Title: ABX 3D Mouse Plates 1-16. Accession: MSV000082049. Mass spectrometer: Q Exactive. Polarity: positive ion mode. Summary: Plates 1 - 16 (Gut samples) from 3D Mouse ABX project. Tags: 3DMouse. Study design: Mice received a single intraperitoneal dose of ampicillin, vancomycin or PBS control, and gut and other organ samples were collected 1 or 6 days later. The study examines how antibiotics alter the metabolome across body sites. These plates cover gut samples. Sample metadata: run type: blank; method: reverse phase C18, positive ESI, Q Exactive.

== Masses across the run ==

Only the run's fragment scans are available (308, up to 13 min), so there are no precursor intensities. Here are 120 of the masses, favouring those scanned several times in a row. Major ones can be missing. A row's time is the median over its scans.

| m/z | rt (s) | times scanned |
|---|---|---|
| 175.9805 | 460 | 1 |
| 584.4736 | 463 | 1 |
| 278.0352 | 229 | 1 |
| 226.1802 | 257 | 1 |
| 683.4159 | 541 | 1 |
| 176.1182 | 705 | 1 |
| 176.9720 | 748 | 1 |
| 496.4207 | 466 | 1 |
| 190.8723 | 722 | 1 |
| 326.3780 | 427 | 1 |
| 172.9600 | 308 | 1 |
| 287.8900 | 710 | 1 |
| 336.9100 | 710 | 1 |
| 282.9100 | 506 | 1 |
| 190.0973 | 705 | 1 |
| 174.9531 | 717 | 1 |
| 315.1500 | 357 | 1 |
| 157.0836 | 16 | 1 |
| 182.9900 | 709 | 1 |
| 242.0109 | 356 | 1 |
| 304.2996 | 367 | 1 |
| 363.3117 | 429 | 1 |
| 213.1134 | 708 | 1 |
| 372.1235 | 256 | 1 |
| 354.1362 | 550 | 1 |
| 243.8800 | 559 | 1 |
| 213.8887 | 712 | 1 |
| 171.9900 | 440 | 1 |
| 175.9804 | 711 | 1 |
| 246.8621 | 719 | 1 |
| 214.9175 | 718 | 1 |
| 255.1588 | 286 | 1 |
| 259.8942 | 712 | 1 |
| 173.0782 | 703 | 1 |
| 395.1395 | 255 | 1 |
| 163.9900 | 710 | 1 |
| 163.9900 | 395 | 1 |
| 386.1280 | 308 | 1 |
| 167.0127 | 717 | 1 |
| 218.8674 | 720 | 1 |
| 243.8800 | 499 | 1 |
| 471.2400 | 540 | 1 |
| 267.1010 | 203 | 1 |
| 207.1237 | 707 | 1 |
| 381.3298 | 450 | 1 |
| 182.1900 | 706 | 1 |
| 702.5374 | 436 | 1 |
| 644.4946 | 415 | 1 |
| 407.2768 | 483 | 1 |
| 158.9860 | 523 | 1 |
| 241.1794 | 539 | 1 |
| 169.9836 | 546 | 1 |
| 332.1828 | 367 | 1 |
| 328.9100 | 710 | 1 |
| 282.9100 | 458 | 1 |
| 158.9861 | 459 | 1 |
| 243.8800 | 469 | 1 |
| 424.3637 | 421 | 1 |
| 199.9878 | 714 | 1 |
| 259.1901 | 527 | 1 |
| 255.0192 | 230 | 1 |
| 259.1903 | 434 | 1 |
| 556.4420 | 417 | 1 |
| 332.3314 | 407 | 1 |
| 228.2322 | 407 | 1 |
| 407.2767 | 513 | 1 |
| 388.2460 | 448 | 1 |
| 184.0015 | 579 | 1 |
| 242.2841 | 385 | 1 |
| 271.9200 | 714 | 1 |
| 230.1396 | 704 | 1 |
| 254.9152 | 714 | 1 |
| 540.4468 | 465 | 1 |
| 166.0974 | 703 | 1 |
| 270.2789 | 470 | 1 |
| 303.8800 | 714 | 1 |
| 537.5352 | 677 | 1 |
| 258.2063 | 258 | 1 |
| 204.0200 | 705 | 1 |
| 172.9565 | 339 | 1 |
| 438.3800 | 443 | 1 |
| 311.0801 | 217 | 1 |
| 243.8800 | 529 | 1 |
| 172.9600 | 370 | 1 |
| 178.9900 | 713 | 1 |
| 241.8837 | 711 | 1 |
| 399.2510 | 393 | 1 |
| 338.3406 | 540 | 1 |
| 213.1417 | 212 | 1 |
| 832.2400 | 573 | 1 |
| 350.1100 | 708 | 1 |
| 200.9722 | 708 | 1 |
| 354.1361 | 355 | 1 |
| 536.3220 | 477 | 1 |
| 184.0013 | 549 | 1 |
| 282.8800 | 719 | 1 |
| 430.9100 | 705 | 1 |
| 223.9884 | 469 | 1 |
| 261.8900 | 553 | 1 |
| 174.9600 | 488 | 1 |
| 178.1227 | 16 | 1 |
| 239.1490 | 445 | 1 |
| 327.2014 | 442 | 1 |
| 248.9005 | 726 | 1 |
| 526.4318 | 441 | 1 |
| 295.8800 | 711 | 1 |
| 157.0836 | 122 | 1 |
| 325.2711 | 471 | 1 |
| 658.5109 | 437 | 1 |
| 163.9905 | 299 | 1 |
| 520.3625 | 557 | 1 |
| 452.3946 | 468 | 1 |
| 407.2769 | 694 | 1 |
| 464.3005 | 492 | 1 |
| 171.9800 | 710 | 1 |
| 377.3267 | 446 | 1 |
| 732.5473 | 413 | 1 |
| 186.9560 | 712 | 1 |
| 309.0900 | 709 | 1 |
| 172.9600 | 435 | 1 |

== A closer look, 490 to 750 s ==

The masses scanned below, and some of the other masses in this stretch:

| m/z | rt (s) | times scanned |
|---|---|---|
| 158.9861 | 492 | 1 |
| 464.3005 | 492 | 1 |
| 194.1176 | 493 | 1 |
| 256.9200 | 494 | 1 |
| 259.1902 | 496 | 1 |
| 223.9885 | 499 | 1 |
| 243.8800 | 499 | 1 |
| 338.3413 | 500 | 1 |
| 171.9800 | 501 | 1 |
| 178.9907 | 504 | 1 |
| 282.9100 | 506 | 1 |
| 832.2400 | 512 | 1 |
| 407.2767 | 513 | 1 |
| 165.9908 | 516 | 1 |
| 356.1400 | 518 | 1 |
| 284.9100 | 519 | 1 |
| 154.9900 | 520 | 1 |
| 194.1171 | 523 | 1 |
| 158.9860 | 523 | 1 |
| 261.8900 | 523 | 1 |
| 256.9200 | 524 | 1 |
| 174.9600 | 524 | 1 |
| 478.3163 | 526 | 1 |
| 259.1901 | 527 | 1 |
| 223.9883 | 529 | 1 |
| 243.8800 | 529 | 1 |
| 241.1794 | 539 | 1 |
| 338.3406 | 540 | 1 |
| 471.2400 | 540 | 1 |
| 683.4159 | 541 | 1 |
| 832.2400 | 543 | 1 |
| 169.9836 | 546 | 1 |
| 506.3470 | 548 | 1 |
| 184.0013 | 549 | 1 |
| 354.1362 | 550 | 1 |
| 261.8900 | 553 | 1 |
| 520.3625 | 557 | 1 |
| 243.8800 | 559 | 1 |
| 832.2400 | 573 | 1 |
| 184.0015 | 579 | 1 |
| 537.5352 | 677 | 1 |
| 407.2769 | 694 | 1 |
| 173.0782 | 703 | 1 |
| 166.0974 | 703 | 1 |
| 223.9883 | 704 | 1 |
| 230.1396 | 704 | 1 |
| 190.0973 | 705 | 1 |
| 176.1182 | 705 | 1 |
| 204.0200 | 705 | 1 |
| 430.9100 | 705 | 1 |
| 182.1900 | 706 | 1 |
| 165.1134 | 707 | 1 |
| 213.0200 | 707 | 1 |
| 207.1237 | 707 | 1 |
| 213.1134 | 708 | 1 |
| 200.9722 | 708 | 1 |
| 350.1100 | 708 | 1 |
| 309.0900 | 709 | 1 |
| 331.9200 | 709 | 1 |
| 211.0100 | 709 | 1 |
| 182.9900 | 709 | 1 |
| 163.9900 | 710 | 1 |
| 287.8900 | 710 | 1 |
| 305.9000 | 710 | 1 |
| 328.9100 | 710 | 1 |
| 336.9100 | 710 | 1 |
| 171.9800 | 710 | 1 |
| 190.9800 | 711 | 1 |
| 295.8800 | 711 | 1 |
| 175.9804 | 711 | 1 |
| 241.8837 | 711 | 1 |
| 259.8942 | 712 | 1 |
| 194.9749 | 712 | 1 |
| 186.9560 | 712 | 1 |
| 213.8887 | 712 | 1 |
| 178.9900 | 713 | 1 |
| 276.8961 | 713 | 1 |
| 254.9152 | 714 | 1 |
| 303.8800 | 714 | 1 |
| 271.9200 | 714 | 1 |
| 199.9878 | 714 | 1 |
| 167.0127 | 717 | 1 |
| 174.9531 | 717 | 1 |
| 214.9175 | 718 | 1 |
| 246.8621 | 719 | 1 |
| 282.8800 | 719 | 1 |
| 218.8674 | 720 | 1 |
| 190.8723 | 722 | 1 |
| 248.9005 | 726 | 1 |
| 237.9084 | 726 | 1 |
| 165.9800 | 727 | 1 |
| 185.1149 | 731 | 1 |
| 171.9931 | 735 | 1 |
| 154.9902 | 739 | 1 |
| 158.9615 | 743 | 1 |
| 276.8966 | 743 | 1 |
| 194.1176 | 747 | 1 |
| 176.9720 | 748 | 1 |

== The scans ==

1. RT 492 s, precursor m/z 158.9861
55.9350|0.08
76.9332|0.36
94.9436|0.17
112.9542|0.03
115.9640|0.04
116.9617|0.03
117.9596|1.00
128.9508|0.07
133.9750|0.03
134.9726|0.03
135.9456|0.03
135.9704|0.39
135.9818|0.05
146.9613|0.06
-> Likely inorganic or metal-containing ion.

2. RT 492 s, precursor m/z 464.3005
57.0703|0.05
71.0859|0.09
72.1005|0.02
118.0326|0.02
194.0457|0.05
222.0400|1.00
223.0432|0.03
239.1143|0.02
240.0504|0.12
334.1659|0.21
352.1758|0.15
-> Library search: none. Tentative formulas, best first: C26H42NO6+ 0.88. If C26H42NO6+: assigned product ions: 352.1758 C18H26NO6+, 334.1659 C18H24NO5+, 240.0504 C10H10NO6+, 222.0400 C10H8NO5+, 194.0457 C9H8NO4+, 71.0859 C5H11+, 57.0703 C4H9+.

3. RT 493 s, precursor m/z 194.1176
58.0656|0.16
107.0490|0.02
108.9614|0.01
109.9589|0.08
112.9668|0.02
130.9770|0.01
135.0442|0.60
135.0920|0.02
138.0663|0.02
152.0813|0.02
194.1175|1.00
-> The ion is C11H16NO2+. This scan alone may not settle the call.
Structure candidates for C11H16NO2 [M]+, most likely first: (4-carboxyphenyl)methyl-trimethylazanium, C[N+](C)(C)Cc1ccc(C(=O)O)cc1 (47%); none of these (53%)
Peak formulas, by exact mass: 58.0656 = C3H8N+; 135.0442 = C8H7O2+ loss of C3H9N; 194.1175 = C11H16NO2+ (precursor)

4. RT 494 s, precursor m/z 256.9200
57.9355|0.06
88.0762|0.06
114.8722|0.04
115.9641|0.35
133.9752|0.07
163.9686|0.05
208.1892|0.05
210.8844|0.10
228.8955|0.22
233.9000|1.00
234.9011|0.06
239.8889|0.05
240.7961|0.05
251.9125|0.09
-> Likely inorganic or metal-containing ion.

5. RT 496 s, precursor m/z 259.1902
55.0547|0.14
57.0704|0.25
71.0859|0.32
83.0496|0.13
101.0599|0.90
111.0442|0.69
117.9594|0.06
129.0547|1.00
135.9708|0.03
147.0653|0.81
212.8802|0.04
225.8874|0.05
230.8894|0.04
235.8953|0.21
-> [M+H]+ of C14H26O4; probably Mono(2-ethylhexyl) adipate, CCCCC(CC)COC(=O)CCCCC(=O)O or a near isomer. Likely class: Fatty Acyls.
Structure candidates for C14H26O4 [M+H]+, most likely first: Mono(2-ethylhexyl) adipate, CCCCC(CC)COC(=O)CCCCC(=O)O (40%); Diisobutyl adipate, CC(C)COC(=O)CCCCC(=O)OCC(C)C (4%); none of these (56%)
Peak formulas, by exact mass: 55.0547 = C4H7+; 57.0704 = C4H9+; 71.0859 = C5H11+; 83.0496 = C5H7O+; 101.0599 = C5H9O2+; 111.0442 = C6H7O2+; 129.0547 = C6H9O3+; 147.0653 = C6H11O4+

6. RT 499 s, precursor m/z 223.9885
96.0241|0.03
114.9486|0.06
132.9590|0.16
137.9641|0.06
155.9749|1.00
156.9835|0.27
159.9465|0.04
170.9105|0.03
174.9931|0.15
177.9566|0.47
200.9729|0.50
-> Likely inorganic or metal-containing ion.

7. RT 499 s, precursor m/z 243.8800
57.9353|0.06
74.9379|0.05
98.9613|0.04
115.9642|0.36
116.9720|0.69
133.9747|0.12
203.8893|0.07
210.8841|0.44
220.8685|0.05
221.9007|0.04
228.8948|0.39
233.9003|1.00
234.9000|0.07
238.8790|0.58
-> Likely inorganic or metal-containing ion.

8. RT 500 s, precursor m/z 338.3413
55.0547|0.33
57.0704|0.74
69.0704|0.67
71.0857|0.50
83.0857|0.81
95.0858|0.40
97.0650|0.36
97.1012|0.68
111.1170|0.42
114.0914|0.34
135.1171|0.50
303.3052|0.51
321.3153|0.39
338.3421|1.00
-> [M+H]+ of FA 22:1 amide, C22H43NO; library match, given at the level the spectrum supports. The chain is known only by its carbons and double bonds.
Peak formulas, by exact mass: 55.0547 = C4H7+; 57.0704 = C4H9+; 69.0704 = C5H9+; 71.0857 = C5H11+; 83.0857 = C6H11+; 95.0858 = C7H11+; 97.0650 = C6H9O+; 97.1012 = C7H13+; 111.1170 = C8H15+; 114.0914 = C6H12NO+; 135.1171 = C10H15+; 303.3052 = C22H39+ loss of H2O + NH3; 321.3153 = C22H41O+ loss of NH3; 338.3421 = C22H44NO+ (precursor)

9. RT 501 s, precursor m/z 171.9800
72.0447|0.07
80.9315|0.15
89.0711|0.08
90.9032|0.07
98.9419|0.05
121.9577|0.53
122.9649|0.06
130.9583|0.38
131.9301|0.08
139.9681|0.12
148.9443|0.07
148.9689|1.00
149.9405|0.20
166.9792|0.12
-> Likely inorganic or metal-containing ion.

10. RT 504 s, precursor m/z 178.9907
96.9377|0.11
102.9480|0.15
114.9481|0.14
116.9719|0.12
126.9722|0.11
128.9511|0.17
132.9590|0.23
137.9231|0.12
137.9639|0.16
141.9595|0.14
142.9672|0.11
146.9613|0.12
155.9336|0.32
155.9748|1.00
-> Likely inorganic or metal-containing ion.

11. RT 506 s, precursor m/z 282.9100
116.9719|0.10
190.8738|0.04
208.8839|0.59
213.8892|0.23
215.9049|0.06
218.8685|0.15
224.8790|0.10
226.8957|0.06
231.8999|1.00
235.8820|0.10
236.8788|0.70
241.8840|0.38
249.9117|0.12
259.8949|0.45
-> Likely inorganic or metal-containing ion.

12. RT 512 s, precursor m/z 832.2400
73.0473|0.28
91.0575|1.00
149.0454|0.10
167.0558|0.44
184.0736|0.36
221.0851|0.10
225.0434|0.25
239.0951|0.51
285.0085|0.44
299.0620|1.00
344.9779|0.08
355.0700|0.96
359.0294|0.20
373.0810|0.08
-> Likely siloxane background ion.

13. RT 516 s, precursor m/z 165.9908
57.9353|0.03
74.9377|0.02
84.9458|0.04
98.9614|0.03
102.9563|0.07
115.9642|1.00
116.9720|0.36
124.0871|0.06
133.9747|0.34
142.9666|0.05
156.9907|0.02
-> Likely inorganic or metal-containing ion.

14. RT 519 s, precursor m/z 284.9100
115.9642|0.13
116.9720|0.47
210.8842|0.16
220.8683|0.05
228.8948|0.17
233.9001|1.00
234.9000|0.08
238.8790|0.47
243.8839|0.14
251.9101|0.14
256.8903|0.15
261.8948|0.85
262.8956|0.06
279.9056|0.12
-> Likely inorganic or metal-containing ion.

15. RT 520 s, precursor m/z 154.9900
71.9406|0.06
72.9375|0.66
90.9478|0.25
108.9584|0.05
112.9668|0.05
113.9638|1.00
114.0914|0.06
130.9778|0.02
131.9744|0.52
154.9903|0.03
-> Likely inorganic or metal-containing ion.

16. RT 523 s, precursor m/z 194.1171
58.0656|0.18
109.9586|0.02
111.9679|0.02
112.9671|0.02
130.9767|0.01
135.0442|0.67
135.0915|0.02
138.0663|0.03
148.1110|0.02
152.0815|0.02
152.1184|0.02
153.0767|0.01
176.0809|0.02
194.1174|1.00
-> The ion is C11H16NO2+. This scan alone may not settle the call.
Structure candidates for C11H16NO2 [M]+, most likely first: (4-carboxyphenyl)methyl-trimethylazanium, C[N+](C)(C)Cc1ccc(C(=O)O)cc1 (47%); none of these (53%)
Peak formulas, by exact mass: 58.0656 = C3H8N+; 135.0442 = C8H7O2+ loss of C3H9N; 194.1174 = C11H16NO2+ (precursor)

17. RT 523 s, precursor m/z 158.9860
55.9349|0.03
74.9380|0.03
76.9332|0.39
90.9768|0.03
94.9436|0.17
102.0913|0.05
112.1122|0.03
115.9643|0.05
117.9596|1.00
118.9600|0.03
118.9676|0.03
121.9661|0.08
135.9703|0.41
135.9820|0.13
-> Likely inorganic or metal-containing ion.

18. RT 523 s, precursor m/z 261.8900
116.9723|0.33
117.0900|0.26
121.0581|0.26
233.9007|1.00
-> Likely inorganic or metal-containing ion.

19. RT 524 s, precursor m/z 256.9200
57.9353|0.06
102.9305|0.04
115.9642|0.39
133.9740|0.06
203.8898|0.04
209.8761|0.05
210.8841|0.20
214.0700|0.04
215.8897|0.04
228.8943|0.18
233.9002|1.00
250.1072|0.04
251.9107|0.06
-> Likely inorganic or metal-containing ion.

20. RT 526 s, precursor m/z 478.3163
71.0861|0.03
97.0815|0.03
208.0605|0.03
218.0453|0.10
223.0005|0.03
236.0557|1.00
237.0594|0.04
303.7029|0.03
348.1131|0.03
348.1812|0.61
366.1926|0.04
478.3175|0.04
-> Best ion formula, uncertain: C27H44NO6+.
Structure candidates for C27H43NO6 [M+H]+, most likely first: CCCCCCCCCCOC(=O)c1cccc(N(C)C(=O)COCCCC)c1C(=O)OCC (11%); none of these (89%)
Peak formulas, by exact mass: 218.0453 = C11H8NO4+; 236.0557 = C11H10NO5+; 348.1812 = C19H26NO5+; 478.3175 = C27H44NO6+ (precursor)

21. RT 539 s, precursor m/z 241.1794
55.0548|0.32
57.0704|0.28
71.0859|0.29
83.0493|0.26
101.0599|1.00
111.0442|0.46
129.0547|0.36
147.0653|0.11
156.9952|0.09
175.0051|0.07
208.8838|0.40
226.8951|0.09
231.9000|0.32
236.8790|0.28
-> Best ion formula, uncertain: C14H25O3+. Another ion of the same compound would help confirm this.
Peak formulas, by exact mass: 55.0548 = C4H7+; 57.0704 = C4H9+; 71.0859 = C5H11+; 83.0493 = C5H7O+; 101.0599 = C5H9O2+; 111.0442 = C6H7O2+; 129.0547 = C6H9O3+

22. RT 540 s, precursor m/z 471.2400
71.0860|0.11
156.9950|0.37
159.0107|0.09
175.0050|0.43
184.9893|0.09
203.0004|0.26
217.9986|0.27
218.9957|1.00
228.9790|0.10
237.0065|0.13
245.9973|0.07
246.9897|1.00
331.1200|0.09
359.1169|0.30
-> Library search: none. No confident formula.

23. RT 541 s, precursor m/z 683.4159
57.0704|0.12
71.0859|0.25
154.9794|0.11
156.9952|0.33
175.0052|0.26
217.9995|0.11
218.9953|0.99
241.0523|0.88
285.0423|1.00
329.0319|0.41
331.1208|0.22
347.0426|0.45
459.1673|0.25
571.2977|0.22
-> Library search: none. No confident formula.

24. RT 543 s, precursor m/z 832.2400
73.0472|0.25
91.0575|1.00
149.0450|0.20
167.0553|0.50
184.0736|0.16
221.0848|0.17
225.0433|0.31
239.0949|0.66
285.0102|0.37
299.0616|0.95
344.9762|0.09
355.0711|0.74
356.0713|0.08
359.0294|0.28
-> Likely siloxane background ion.

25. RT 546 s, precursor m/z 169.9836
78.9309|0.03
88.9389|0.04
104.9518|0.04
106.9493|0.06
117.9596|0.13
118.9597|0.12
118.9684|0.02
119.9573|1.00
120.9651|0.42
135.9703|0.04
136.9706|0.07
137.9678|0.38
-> Likely inorganic or metal-containing ion.

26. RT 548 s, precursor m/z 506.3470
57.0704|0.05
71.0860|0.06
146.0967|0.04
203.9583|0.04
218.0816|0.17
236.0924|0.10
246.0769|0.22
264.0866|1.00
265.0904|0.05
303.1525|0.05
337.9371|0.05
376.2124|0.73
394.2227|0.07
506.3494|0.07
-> Best ion formula, uncertain: C29H48NO6+.
Peak formulas, by exact mass: 57.0704 = C4H9+; 71.0860 = C5H11+; 146.0967 = C10H12N+; 218.0816 = C12H12NO3+; 236.0924 = C12H14NO4+; 246.0769 = C13H12NO4+; 264.0866 = C13H14NO5+; 376.2124 = C21H30NO5+; 394.2227 = C21H32NO6+; 506.3494 = C29H48NO6+ (precursor)

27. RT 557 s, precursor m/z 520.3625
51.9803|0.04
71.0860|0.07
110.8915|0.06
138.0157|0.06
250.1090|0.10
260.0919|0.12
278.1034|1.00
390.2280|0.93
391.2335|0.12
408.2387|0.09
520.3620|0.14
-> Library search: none. Tentative formulas, best first: C30H50NO6+ 0.46.

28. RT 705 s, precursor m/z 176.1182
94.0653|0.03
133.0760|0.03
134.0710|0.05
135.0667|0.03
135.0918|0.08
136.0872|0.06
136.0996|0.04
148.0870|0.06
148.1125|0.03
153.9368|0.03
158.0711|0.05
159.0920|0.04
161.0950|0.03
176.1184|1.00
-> The ion is C10H14N3+.
Peak formulas, by exact mass: 94.0653 = C6H8N+ loss of C4H6N2; 133.0760 = C8H9N2+ loss of C2H5N; 134.0710 = C7H8N3+ loss of C3H6; 135.0918 = C8H11N2+ loss of C2H3N; 136.0872 = C7H10N3+ loss of C3H4; 136.0996 = C8H12N2+•; 148.0870 = C8H10N3+ loss of C2H4; 159.0920 = C10H11N2+ loss of NH3; 161.0950 = C9H11N3+•; 176.1184 = C10H14N3+ (precursor)

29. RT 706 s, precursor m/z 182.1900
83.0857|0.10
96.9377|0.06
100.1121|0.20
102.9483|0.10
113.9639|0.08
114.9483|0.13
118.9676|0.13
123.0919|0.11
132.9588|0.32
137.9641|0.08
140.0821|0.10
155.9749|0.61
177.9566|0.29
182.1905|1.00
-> Best ion formula, uncertain: C12H24N+. Much of the strong signal is not assigned to this ion.

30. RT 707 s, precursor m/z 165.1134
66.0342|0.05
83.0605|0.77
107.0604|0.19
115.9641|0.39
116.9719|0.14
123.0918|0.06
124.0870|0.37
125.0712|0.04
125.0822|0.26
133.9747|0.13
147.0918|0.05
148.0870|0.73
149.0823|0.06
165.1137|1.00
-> The ion is C8H13N4+.
Peak formulas, by exact mass: 66.0342 = C4H4N+ loss of C4H9N3; 83.0605 = C4H7N2+ loss of C4H6N2; 107.0604 = C6H7N2+ loss of C2H6N2; 123.0918 = C7H11N2+ loss of CH2N2; 124.0870 = C6H10N3+ loss of C2H3N; 125.0822 = C5H9N4+ loss of C3H4; 148.0870 = C8H10N3+ loss of NH3; 149.0823 = C7H9N4+ loss of CH4; 165.1137 = C8H13N4+ (precursor)

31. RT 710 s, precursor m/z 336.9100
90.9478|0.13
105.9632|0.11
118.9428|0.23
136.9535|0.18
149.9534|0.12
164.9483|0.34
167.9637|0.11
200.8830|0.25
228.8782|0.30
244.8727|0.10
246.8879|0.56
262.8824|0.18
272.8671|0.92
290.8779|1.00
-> Likely inorganic or metal-containing ion.

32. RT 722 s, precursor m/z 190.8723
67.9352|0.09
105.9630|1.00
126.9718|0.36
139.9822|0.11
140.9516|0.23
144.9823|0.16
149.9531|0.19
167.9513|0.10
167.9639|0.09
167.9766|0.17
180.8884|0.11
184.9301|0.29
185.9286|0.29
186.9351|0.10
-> Likely inorganic or metal-containing ion.

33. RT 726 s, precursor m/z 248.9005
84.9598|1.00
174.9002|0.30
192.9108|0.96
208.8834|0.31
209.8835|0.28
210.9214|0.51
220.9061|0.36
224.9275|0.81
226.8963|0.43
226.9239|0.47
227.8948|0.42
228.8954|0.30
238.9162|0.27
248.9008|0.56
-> Likely inorganic or metal-containing ion.

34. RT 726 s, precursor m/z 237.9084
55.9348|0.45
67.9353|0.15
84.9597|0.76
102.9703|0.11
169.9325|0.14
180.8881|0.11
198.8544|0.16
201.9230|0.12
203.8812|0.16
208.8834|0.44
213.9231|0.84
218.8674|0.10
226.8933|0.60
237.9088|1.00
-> Likely inorganic or metal-containing ion.

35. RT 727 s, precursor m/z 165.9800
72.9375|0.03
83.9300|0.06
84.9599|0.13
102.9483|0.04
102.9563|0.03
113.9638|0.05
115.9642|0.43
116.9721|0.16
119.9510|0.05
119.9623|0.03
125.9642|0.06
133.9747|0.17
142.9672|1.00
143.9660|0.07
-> Likely inorganic or metal-containing ion.

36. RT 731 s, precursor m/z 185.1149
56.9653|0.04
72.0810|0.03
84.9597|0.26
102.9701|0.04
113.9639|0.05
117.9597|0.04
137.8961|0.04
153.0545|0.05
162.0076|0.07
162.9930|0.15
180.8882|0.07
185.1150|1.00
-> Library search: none. No confident formula.

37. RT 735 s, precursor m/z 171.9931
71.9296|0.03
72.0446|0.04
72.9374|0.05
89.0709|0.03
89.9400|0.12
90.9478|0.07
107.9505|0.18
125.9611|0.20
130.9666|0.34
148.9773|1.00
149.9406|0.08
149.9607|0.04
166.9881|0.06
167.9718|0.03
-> Likely inorganic or metal-containing ion.

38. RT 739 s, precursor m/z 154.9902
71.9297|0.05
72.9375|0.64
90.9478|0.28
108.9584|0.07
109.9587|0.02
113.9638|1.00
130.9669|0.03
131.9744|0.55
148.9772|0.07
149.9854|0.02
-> Likely inorganic or metal-containing ion.

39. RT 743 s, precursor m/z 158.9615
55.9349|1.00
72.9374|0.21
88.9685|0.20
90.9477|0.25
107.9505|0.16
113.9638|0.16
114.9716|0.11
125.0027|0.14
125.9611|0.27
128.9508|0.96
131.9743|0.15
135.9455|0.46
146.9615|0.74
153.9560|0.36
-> Likely salt cluster ion.

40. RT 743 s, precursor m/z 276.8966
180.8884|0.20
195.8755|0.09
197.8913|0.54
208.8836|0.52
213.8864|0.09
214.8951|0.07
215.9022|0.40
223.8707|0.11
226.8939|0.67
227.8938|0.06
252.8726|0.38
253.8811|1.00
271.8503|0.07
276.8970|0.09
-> Likely inorganic or metal-containing ion.

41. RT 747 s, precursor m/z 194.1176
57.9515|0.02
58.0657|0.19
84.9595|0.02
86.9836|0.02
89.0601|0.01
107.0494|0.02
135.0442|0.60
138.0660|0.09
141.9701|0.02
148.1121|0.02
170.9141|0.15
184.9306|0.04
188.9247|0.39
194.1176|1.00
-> [M]+ of C11H16NO2; a weak lead is (4-carboxyphenyl)methyl-trimethylazanium, C[N+](C)(C)Cc1ccc(C(=O)O)cc1 or something close to it.
Structure candidates for C11H16NO2 [M]+, most likely first: (4-carboxyphenyl)methyl-trimethylazanium, C[N+](C)(C)Cc1ccc(C(=O)O)cc1 (39%); (3-carboxyphenyl)methyl-trimethylazanium, C[N+](C)(C)Cc1cccc(C(=O)O)c1 (3%); none of these (58%)
Peak formulas, by exact mass: 58.0657 = C3H8N+; 135.0442 = C8H7O2+ loss of C3H9N; 194.1176 = C11H16NO2+ (precursor)

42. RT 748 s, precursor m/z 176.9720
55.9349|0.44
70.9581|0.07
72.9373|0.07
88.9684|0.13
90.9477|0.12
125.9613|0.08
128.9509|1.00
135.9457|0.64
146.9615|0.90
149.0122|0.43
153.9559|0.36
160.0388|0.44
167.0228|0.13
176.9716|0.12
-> Likely inorganic or metal-containing ion.

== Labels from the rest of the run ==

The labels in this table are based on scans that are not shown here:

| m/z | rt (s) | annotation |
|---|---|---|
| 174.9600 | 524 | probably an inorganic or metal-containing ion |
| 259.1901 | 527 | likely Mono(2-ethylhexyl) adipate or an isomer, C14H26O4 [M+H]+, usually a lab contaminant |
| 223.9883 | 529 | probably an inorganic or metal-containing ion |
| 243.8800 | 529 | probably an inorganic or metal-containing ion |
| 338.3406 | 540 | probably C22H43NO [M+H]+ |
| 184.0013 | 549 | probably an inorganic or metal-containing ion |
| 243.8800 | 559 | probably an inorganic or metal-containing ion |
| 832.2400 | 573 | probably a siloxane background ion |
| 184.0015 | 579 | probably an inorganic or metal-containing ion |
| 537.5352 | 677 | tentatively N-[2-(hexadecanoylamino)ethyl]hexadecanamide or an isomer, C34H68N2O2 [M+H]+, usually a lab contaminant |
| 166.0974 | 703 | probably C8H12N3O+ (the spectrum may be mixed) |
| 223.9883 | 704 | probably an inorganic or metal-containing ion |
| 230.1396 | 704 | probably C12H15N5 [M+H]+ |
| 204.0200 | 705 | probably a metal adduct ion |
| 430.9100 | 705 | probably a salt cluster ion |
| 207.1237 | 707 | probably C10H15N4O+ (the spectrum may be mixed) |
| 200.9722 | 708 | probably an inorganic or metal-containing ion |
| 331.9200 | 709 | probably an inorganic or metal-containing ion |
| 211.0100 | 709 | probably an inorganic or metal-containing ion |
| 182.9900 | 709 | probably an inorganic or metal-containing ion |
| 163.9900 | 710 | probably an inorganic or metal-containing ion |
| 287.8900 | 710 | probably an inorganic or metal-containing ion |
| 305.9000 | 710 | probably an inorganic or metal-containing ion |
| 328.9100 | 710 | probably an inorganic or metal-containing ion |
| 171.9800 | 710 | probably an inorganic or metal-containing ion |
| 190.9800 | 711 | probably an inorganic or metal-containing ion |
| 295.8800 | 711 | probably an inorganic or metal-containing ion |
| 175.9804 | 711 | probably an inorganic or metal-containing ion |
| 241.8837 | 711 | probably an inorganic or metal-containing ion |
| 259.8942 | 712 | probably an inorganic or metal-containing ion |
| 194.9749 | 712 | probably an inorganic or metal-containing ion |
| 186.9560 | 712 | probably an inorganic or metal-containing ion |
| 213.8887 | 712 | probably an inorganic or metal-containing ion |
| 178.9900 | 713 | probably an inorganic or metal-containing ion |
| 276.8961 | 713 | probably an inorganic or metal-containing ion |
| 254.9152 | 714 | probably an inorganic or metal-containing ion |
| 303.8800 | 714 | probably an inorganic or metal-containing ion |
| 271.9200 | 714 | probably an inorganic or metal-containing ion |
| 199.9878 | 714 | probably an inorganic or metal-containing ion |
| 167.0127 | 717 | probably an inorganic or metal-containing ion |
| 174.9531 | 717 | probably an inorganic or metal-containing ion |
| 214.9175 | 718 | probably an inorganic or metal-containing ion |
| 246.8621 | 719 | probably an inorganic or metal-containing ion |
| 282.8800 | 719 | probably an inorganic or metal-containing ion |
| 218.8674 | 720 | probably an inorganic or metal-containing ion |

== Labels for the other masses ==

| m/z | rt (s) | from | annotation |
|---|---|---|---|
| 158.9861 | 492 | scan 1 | probably an inorganic or metal-containing ion |
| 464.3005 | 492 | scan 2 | unknown |
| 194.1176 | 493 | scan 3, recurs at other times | probably C11H16NO2+ (perhaps background, or a peak's tail) |
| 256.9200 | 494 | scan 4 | probably an inorganic or metal-containing ion |
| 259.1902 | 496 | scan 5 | likely Mono(2-ethylhexyl) adipate or an isomer, C14H26O4 [M+H]+, usually a lab contaminant |
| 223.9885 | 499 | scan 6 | probably an inorganic or metal-containing ion |
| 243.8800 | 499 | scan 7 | probably an inorganic or metal-containing ion |
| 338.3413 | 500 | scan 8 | putatively FA 22:1 amide, C22H43NO [M+H]+, usually a lab contaminant |
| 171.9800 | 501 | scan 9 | probably an inorganic or metal-containing ion |
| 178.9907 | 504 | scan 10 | probably an inorganic or metal-containing ion |
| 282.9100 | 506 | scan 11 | probably an inorganic or metal-containing ion |
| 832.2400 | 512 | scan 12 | probably a siloxane background ion |
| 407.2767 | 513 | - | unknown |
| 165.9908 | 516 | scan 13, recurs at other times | probably an inorganic or metal-containing ion (perhaps background, or a peak's tail) |
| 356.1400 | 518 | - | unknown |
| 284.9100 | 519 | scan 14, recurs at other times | probably an inorganic or metal-containing ion (perhaps background, or a peak's tail) |
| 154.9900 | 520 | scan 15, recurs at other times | probably an inorganic or metal-containing ion (perhaps background, or a peak's tail) |
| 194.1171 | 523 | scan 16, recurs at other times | probably C11H16NO2+ (perhaps background, or a peak's tail) |
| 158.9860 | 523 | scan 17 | probably an inorganic or metal-containing ion |
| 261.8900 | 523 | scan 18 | probably an inorganic or metal-containing ion |
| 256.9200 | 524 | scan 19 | probably an inorganic or metal-containing ion |
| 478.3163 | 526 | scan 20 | tentatively C27H44NO6+ |
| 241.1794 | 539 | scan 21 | tentatively C14H25O3+ |
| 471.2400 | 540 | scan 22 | unknown |
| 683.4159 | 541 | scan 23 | unknown |
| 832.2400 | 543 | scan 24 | probably a siloxane background ion |
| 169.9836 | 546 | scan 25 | probably an inorganic or metal-containing ion |
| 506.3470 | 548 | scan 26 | tentatively C29H48NO6+ |
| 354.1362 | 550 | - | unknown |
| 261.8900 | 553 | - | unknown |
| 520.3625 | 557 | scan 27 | unknown |
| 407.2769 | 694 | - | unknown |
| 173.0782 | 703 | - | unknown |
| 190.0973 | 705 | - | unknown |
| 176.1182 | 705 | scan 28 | C10H14N3+ |
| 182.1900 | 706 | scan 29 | tentatively C12H24N+ (the spectrum may be mixed) |
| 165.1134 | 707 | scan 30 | C8H13N4+ |
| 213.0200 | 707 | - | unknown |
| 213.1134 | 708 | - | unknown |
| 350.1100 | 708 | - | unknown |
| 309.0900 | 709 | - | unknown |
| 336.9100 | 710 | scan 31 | probably an inorganic or metal-containing ion |
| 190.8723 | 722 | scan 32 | probably an inorganic or metal-containing ion |
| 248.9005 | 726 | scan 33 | probably an inorganic or metal-containing ion |
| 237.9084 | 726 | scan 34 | probably an inorganic or metal-containing ion |
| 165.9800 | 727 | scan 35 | probably an inorganic or metal-containing ion |
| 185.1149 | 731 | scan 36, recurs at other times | unknown (perhaps background, or a peak's tail) |
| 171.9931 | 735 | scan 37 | probably an inorganic or metal-containing ion |
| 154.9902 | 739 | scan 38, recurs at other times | probably an inorganic or metal-containing ion (perhaps background, or a peak's tail) |
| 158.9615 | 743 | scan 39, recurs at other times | probably a salt cluster ion (perhaps background, or a peak's tail) |
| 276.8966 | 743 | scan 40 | probably an inorganic or metal-containing ion |
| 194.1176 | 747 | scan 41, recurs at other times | tentatively (4-carboxyphenyl)methyl-trimethylazanium or an isomer, C11H16NO2 [M]+, usually a lab contaminant (perhaps background, or a peak's tail) |
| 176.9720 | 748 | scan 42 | probably an inorganic or metal-containing ion |